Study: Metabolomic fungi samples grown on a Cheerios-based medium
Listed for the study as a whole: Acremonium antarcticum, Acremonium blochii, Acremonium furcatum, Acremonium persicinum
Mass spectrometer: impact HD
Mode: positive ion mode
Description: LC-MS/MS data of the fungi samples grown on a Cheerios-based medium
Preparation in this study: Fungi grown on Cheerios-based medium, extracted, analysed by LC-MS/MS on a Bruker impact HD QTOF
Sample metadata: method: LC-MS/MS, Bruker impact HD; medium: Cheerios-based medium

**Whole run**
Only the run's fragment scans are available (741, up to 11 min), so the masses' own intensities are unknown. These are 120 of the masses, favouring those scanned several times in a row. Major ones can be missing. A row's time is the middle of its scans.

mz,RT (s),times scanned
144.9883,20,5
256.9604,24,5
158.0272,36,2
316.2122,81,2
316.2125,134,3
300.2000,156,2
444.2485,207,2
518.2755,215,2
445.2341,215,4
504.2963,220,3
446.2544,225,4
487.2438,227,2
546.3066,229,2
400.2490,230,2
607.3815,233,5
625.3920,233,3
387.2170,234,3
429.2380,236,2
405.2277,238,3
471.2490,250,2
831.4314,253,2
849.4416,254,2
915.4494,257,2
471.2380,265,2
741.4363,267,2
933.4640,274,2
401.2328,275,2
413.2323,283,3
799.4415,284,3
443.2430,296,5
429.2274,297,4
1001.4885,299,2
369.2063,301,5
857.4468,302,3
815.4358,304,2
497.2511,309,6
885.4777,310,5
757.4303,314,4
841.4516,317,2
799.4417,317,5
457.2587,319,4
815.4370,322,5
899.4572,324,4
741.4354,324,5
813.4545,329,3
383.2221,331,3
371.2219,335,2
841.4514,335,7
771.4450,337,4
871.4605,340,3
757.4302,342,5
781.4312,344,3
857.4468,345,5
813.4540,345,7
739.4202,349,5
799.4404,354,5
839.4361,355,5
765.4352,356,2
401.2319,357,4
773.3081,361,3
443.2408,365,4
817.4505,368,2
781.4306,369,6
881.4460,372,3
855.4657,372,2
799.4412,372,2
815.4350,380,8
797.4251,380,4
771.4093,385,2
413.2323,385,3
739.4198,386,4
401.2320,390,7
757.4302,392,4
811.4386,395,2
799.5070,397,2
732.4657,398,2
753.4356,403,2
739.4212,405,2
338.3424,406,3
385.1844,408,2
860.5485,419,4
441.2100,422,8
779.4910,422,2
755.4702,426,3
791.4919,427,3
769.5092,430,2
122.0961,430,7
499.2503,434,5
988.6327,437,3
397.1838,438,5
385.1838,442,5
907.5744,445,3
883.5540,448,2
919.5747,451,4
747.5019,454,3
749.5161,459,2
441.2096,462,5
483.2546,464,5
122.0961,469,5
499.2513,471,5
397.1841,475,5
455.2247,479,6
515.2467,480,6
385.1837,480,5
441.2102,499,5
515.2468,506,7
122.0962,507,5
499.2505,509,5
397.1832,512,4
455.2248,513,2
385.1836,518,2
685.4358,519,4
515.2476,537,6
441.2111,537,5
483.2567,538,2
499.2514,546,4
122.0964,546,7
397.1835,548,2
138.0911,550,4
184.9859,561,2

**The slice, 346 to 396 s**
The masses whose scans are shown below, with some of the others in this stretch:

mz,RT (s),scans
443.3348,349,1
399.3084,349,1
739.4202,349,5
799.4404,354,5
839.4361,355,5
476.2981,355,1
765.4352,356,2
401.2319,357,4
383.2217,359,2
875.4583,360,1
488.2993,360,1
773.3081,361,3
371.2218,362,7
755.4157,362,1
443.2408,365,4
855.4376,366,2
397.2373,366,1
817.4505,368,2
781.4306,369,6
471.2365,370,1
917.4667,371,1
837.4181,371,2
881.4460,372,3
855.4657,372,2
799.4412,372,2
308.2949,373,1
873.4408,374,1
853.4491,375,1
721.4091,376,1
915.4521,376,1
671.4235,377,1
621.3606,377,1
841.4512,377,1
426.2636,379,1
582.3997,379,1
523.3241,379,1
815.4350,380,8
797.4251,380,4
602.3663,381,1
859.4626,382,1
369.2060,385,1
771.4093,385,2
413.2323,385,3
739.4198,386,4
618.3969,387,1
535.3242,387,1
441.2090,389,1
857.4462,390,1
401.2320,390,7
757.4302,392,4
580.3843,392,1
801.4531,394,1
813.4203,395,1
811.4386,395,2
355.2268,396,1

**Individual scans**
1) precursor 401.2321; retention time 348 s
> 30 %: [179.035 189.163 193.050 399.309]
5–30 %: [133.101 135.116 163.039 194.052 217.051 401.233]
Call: Likely formula C24H32O5 ([M+H]+, ion C24H33O5+). Confidence 0.85.
Peaks: m/z 133.101 C10H13+; m/z 135.116 C10H15+; m/z 163.039 C9H7O3+; m/z 179.035 C9H7O4+; m/z 189.163 C14H21+; m/z 193.050 C10H9O4+; m/z 217.051 C12H9O4+; m/z 401.233 C24H33O5+ precursor

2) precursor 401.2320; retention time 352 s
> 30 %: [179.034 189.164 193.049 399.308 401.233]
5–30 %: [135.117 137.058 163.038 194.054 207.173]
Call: Likely formula C24H32O5 ([M+H]+, ion C24H33O5+). Confidence 0.83.
Peaks: m/z 135.117 C10H15+; m/z 163.038 C9H7O3+; m/z 179.034 C9H7O4+; m/z 189.164 C14H21+; m/z 193.049 C10H9O4+; m/z 207.173 C14H23O+; m/z 401.233 C24H33O5+ precursor

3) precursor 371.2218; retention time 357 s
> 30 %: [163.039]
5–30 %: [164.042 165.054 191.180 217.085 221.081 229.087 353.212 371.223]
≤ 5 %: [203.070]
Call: Ion formula C23H31O4+; adduct and structure open. Confidence 1.00.
Peaks: m/z 163.039 C9H7O3+; m/z 165.054 C9H9O3+; m/z 191.180 C14H23+; m/z 203.070 C12H11O3+; m/z 217.085 C13H13O3+; m/z 221.081 C12H13O4+; m/z 229.087 C14H13O3+; m/z 353.212 C23H29O3+; m/z 371.223 C23H31O4+ precursor

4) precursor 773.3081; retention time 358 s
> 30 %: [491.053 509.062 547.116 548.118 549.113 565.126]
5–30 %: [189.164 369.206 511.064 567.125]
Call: [M+H]+ of C44H49ClO10; a weak lead is Chartarolide A, CC(C)=CCc1c(O)cc2c(c1C)OC(=O)c1c(C)c(Cl)c3c(c1O2)C1OC(O3)c2c(cc(O)c3c2OC2(C3)C(C)CCC3C(C)(C)C(O)CCC32C)C1O or something close to it. Confidence 0.51.
Possible structures for C44H49ClO10 [M+H]+ (probability): Chartarolide A, CC(C)=CCc1c(O)cc2c(c1C)OC(=O)c1c(C)c(Cl)c3c(c1O2)C1OC(O3)c2c(cc(O)c3c2OC2(C3)C(C)CCC3C(C)(C)C(O)CCC32C)C1O 40%; other 60%
Peaks: m/z 189.164 C14H21+; m/z 491.053 C26H16ClO8+; m/z 509.062 C26H18ClO9+; m/z 547.116 C30H24ClO8+; m/z 565.126 C30H26ClO9+

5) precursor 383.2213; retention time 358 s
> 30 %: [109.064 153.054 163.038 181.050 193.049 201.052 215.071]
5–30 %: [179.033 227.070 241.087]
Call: Ion formula C24H31O4+; adduct and structure open. Confidence 0.98.
Peaks: m/z 109.064 C7H9O+; m/z 153.054 C8H9O3+; m/z 163.038 C9H7O3+; m/z 179.033 C9H7O4+; m/z 181.050 C9H9O4+; m/z 193.049 C10H9O4+; m/z 215.071 C13H11O3+; m/z 227.070 C14H11O3+; m/z 241.087 C15H13O3+

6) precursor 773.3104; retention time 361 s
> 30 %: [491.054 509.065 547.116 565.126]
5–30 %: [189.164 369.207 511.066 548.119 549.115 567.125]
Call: [M+H]+ of C44H49ClO10; a weak lead is Chartarolide A, CC(C)=CCc1c(O)cc2c(c1C)OC(=O)c1c(C)c(Cl)c3c(c1O2)C1OC(O3)c2c(cc(O)c3c2OC2(C3)C(C)CCC3C(C)(C)C(O)CCC32C)C1O or something close to it. Confidence 0.51.
Possible structures for C44H49ClO10 [M+H]+ (probability): Chartarolide A, CC(C)=CCc1c(O)cc2c(c1C)OC(=O)c1c(C)c(Cl)c3c(c1O2)C1OC(O3)c2c(cc(O)c3c2OC2(C3)C(C)CCC3C(C)(C)C(O)CCC32C)C1O 40%; other 60%
Peaks: m/z 189.164 C14H21+; m/z 369.207 C23H29O4+; m/z 491.054 C26H16ClO8+; m/z 509.065 C26H18ClO9+; m/z 547.116 C30H24ClO8+; m/z 565.126 C30H26ClO9+

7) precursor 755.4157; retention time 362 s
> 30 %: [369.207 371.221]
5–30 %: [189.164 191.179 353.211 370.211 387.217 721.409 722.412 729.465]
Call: Best ion formula, uncertain: C46H59O9+. A better scan would help confirm this. Confidence 0.75.
Peaks: m/z 189.164 C14H21+; m/z 191.179 C14H23+; m/z 353.211 C23H29O3+; m/z 369.207 C23H29O4+; m/z 371.221 C23H31O4+; m/z 387.217 C23H31O5+

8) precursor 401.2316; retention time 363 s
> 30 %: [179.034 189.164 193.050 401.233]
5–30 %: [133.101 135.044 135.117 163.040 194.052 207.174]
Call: Likely formula C24H32O5 ([M+H]+, ion C24H33O5+). Confidence 0.86.
Peaks: m/z 133.101 C10H13+; m/z 135.044 C8H7O2+; m/z 135.117 C10H15+; m/z 163.040 C9H7O3+; m/z 179.034 C9H7O4+; m/z 189.164 C14H21+; m/z 193.050 C10H9O4+; m/z 207.174 C14H23O+; m/z 401.233 C24H33O5+ precursor

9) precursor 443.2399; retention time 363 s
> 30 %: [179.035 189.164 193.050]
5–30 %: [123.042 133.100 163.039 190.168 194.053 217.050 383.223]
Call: Ion formula C26H35O6+; adduct and structure open. Confidence 0.99.
Peaks: m/z 133.100 C10H13+; m/z 163.039 C9H7O3+; m/z 179.035 C9H7O4+; m/z 189.164 C14H21+; m/z 193.050 C10H9O4+; m/z 217.050 C12H9O4+; m/z 383.223 C24H31O4+

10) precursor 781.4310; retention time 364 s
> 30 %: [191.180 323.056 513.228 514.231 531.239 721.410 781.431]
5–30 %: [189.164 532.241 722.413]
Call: Mass differences fit C2H4O2 to 721.410.

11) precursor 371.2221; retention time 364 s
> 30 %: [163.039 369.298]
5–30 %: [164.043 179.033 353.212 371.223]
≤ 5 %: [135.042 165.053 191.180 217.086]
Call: [M+H-H2O]+ of C23H32O5; a weak lead is Mer-NF5003E, CC1CCC2C(C)(C)C(O)CCC2(C)C12Cc1c(O)cc(CO)c(C=O)c1O2 or something close to it. Confidence 0.51.
Peaks: m/z 163.039 C9H7O3+; m/z 179.033 C9H7O4+; m/z 353.212 C23H29O3+; m/z 371.223 C23H31O4+ precursor

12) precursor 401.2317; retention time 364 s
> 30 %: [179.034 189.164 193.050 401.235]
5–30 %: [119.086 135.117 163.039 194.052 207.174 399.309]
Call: Likely formula C24H32O5 ([M+H]+, ion C24H33O5+). Confidence 0.86.
Peaks: m/z 119.086 C9H11+; m/z 135.117 C10H15+; m/z 163.039 C9H7O3+; m/z 179.034 C9H7O4+; m/z 189.164 C14H21+; m/z 193.050 C10H9O4+; m/z 207.174 C14H23O+; m/z 401.235 C24H33O5+ precursor

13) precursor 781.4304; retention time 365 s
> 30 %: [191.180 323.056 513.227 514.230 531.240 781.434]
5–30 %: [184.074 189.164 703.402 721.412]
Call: Mass differences fit C2H4O2 to 721.412.

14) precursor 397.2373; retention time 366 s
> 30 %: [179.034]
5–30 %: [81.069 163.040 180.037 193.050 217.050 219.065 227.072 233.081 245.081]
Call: Likely formula C25H32O4 ([M+H]+, ion C25H33O4+). Confidence 0.74.
Possible structures for C25H32O4 [M+H]+ (probability): COc1ccc2c3c(c(=O)oc2c1)C(C)C(C)(CCC=C(C)CCC=C(C)C)O3 10%; COc1ccc2c3c(c(=O)oc2c1)C(C)(CCC=C(C)CCC=C(C)C)C(C)O3 3%; other 87%
Peaks: m/z 81.069 C6H9+; m/z 163.040 C9H7O3+; m/z 179.034 C9H7O4+; m/z 193.050 C10H9O4+; m/z 217.050 C12H9O4+; m/z 219.065 C12H11O4+; m/z 227.072 C14H11O3+; m/z 233.081 C13H13O4+; m/z 245.081 C14H13O4+

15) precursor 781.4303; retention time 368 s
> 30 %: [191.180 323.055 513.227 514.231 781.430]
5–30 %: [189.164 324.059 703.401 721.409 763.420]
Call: Mass differences fit H2O to 763.420, C2H4O2 to 721.409.

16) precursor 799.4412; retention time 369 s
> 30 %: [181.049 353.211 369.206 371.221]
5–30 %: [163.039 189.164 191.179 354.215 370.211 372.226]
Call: Unknown.

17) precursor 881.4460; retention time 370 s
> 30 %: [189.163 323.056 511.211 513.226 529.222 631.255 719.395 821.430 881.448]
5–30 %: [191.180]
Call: Mass differences fit C2H4O2 to 821.430, C6H10O5 to 719.395.

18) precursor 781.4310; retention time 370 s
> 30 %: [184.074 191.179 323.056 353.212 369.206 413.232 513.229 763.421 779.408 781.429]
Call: Mass differences fit H2O to 763.421.

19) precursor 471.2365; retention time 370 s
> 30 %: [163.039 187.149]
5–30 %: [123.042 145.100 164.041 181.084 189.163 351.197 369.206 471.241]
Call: Ion formula C27H35O7+; adduct and structure open. Confidence 0.99.
Peaks: m/z 163.039 C9H7O3+; m/z 187.149 C14H19+; m/z 189.163 C14H21+; m/z 351.197 C23H27O3+; m/z 369.206 C23H29O4+; m/z 471.241 C27H35O7+ precursor

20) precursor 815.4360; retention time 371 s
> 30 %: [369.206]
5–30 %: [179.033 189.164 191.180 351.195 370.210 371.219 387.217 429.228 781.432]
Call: No annotation.

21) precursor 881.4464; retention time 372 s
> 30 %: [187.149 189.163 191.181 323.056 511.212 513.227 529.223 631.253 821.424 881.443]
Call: Mass differences fit C2H4O2 to 821.424.

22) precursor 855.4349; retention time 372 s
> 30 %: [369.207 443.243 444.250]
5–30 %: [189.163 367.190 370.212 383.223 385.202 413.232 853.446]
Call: Unknown.

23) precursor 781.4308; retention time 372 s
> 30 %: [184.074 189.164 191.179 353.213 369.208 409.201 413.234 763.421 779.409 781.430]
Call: Mass differences fit H2O to 763.421.

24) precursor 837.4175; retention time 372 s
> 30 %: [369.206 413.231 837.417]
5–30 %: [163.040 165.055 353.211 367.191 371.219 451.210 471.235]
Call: No confident match or formula.

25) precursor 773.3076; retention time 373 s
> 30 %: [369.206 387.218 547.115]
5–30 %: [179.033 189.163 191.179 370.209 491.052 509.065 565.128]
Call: [M+H]+ of C44H49ClO10; a weak lead is Chartarolide A, CC(C)=CCc1c(O)cc2c(c1C)OC(=O)c1c(C)c(Cl)c3c(c1O2)C1OC(O3)c2c(cc(O)c3c2OC2(C3)C(C)CCC3C(C)(C)C(O)CCC32C)C1O or something close to it. Confidence 0.50.
Possible structures for C44H49ClO10 [M+H]+ (probability): Chartarolide A, CC(C)=CCc1c(O)cc2c(c1C)OC(=O)c1c(C)c(Cl)c3c(c1O2)C1OC(O3)c2c(cc(O)c3c2OC2(C3)C(C)CCC3C(C)(C)C(O)CCC32C)C1O 40%; other 60%
Peaks: m/z 179.033 C9H7O4+; m/z 189.163 C14H21+; m/z 191.179 C14H23+; m/z 387.218 C23H31O5+; m/z 491.052 C26H16ClO8+; m/z 509.065 C26H18ClO9+; m/z 547.115 C30H24ClO8+; m/z 565.128 C30H26ClO9+

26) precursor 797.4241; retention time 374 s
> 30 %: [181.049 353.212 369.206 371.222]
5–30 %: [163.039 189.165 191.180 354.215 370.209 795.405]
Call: Unknown.

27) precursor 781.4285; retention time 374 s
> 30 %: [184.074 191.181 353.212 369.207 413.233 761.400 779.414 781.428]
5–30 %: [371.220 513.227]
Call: Unknown.

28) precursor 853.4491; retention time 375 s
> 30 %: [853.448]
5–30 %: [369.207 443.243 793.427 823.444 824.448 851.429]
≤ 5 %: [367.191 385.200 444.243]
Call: Mass differences fit CH2O to 823.444, C2H4O2 to 793.427.

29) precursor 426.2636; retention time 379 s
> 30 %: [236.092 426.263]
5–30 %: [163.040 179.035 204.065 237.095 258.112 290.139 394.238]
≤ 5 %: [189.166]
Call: Best ion formula, uncertain: C26H36NO4+. Confidence 0.86. Class: Isoindoles and derivatives.
Peaks: m/z 163.040 C9H7O3+; m/z 179.035 C9H7O4+; m/z 204.065 C11H10NO3+; m/z 236.092 C12H14NO4+; m/z 258.112 C15H16NO3+; m/z 290.139 C16H20NO4+; m/z 394.238 C25H32NO3+; m/z 426.263 C26H36NO4+ precursor

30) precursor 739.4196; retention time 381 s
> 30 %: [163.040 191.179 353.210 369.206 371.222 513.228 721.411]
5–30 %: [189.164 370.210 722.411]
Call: Formula candidates: C47H57F2O5+, score 0.59; C44H60NaO8+, score 0.33. If right, neutral C47H56F2O5, [M+H]+. Assuming C47H57F2O5+: assigned ions: 721.411 C47H55F2O4+, 513.228 C33H31F2O3+. Mass differences fit H2O to 721.411.

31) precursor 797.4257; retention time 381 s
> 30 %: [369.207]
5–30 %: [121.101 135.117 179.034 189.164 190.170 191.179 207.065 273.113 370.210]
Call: Fragments with one fitting formula: 135.117 C10H15+, 121.101 C9H13+.

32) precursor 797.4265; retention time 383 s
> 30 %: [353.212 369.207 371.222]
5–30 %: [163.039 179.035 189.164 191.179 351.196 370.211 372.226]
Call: Not annotated.

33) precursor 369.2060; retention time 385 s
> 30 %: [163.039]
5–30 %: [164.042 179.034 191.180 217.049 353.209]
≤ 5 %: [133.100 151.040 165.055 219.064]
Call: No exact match. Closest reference: Myrothecisin D, CC1CCC2C(=CCC(O)C2(C)C)C1(C)Cc1c(O)cc(CO)c(C=O)c1O ([M+H-H2O]+ 371.2217), shifted by -2.0157 (-H2). That gives C23H29O4+. The link is tentative.
Peaks: m/z 133.100 C10H13+; m/z 151.040 C8H7O3+; m/z 163.039 C9H7O3+; m/z 165.055 C9H9O3+; m/z 179.034 C9H7O4+; m/z 191.180 C14H23+

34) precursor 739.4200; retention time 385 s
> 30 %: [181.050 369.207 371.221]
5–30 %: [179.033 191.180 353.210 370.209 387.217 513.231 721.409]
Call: Best ion formula, uncertain: C46H59O8+. Another ion of the same compound would help confirm this. Confidence 0.75.
Peaks: m/z 179.033 C9H7O4+; m/z 181.050 C9H9O4+; m/z 191.180 C14H23+; m/z 353.210 C23H29O3+; m/z 369.207 C23H29O4+; m/z 371.221 C23H31O4+; m/z 387.217 C23H31O5+; m/z 513.231 C32H33O6+; m/z 721.409 C46H57O7+

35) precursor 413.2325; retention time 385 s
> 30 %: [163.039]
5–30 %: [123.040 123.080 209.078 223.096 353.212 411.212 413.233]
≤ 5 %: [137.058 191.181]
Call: Likely formula C25H32O5 ([M+H]+, ion C25H33O5+). Confidence 0.80.
Peaks: m/z 123.080 C8H11O+; m/z 163.039 C9H7O3+; m/z 191.181 C14H23+; m/z 223.096 C12H15O4+; m/z 353.212 C23H29O3+; m/z 413.233 C25H33O5+ precursor

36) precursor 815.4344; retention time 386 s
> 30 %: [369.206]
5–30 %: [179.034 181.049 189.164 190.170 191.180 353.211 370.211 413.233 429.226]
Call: No annotation.

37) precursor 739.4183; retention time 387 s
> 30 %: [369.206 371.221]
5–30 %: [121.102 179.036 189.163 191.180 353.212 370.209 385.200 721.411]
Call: Best ion formula, uncertain: C46H59O8+. Another ion of the same compound would help confirm this. Confidence 0.71.
Peaks: m/z 121.102 C9H13+; m/z 189.163 C14H21+; m/z 191.180 C14H23+; m/z 353.212 C23H29O3+; m/z 369.206 C23H29O4+; m/z 371.221 C23H31O4+; m/z 385.200 C23H29O5+; m/z 721.411 C46H57O7+

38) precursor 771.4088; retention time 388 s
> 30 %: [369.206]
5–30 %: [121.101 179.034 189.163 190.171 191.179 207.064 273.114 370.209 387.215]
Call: Fragments with one fitting formula: 121.101 C9H13+.

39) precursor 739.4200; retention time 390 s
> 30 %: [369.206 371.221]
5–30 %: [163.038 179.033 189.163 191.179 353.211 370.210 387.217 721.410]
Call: Best ion formula, uncertain: C46H59O8+. Another ion of the same compound would help confirm this. Confidence 0.81.
Peaks: m/z 163.038 C9H7O3+; m/z 179.033 C9H7O4+; m/z 189.163 C14H21+; m/z 191.179 C14H23+; m/z 353.211 C23H29O3+; m/z 369.206 C23H29O4+; m/z 371.221 C23H31O4+; m/z 387.217 C23H31O5+; m/z 721.410 C46H57O7+

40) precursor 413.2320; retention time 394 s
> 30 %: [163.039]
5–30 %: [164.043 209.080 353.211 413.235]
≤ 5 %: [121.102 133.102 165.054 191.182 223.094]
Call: [M+H-H2O]+ of C25H34O6; a weak lead is Stachybotrysin B, CC(=O)OC1CCC2(C)C(CCC(C)C23Cc2c(O)cc(CO)c(C=O)c2O3)C1(C)C or something close to it. Confidence 0.60.
Possible structures for C25H34O6 [M+H-H2O]+ (probability): Stachybotrysin B, CC(=O)OC1CCC2(C)C(CCC(C)C23Cc2c(O)cc(CO)c(C=O)c2O3)C1(C)C 6%; Myrothecisin C, CC(=O)OC1CC=C2C(CCC(C)C2(C)Cc2c(O)cc(CO)c(C=O)c2O)C1(C)C 5%; other 89%
Peaks: m/z 163.039 C9H7O3+; m/z 209.080 C11H13O4+; m/z 353.211 C23H29O3+; m/z 413.235 C25H33O5+ precursor

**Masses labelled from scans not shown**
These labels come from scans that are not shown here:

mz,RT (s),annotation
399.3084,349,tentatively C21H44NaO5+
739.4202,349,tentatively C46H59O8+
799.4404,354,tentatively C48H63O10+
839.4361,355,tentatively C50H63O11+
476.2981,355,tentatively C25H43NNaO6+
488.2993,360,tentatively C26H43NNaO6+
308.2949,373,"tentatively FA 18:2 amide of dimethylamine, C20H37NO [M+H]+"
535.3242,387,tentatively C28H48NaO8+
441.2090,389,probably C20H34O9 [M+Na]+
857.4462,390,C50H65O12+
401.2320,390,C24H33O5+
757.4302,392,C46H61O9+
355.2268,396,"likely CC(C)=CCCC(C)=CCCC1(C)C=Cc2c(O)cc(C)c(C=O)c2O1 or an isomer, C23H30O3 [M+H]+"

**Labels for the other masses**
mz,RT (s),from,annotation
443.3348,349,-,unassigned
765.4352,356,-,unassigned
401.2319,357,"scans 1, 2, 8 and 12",probably C24H32O5 [M+H]+
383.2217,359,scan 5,C24H31O4+
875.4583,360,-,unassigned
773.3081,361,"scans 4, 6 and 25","tentatively Chartarolide A or an isomer, C44H49ClO10 [M+H]+"
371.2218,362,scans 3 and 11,"tentatively Mer-NF5003E or an isomer, C23H32O5 [M+H-H2O]+"
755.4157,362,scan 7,tentatively C46H59O9+
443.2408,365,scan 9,C26H35O6+
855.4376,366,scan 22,unassigned
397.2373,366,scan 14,probably C25H32O4 [M+H]+
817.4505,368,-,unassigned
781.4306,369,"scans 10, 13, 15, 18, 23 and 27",unassigned
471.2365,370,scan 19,C27H35O7+
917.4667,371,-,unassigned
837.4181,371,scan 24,unassigned
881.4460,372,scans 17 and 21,unassigned
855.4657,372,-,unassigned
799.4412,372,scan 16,unassigned
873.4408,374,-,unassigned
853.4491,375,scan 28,unassigned
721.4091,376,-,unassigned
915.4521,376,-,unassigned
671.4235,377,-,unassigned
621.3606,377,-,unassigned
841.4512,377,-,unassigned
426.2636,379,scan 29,tentatively C26H36NO4+
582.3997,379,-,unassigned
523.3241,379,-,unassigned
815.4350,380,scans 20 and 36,unassigned
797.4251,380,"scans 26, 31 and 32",unassigned
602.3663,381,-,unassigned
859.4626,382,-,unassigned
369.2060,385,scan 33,C23H29O4+
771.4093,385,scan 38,unassigned
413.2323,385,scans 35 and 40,"tentatively Stachybotrysin B or an isomer, C25H34O6 [M+H-H2O]+"
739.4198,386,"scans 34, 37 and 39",tentatively C46H59O8+
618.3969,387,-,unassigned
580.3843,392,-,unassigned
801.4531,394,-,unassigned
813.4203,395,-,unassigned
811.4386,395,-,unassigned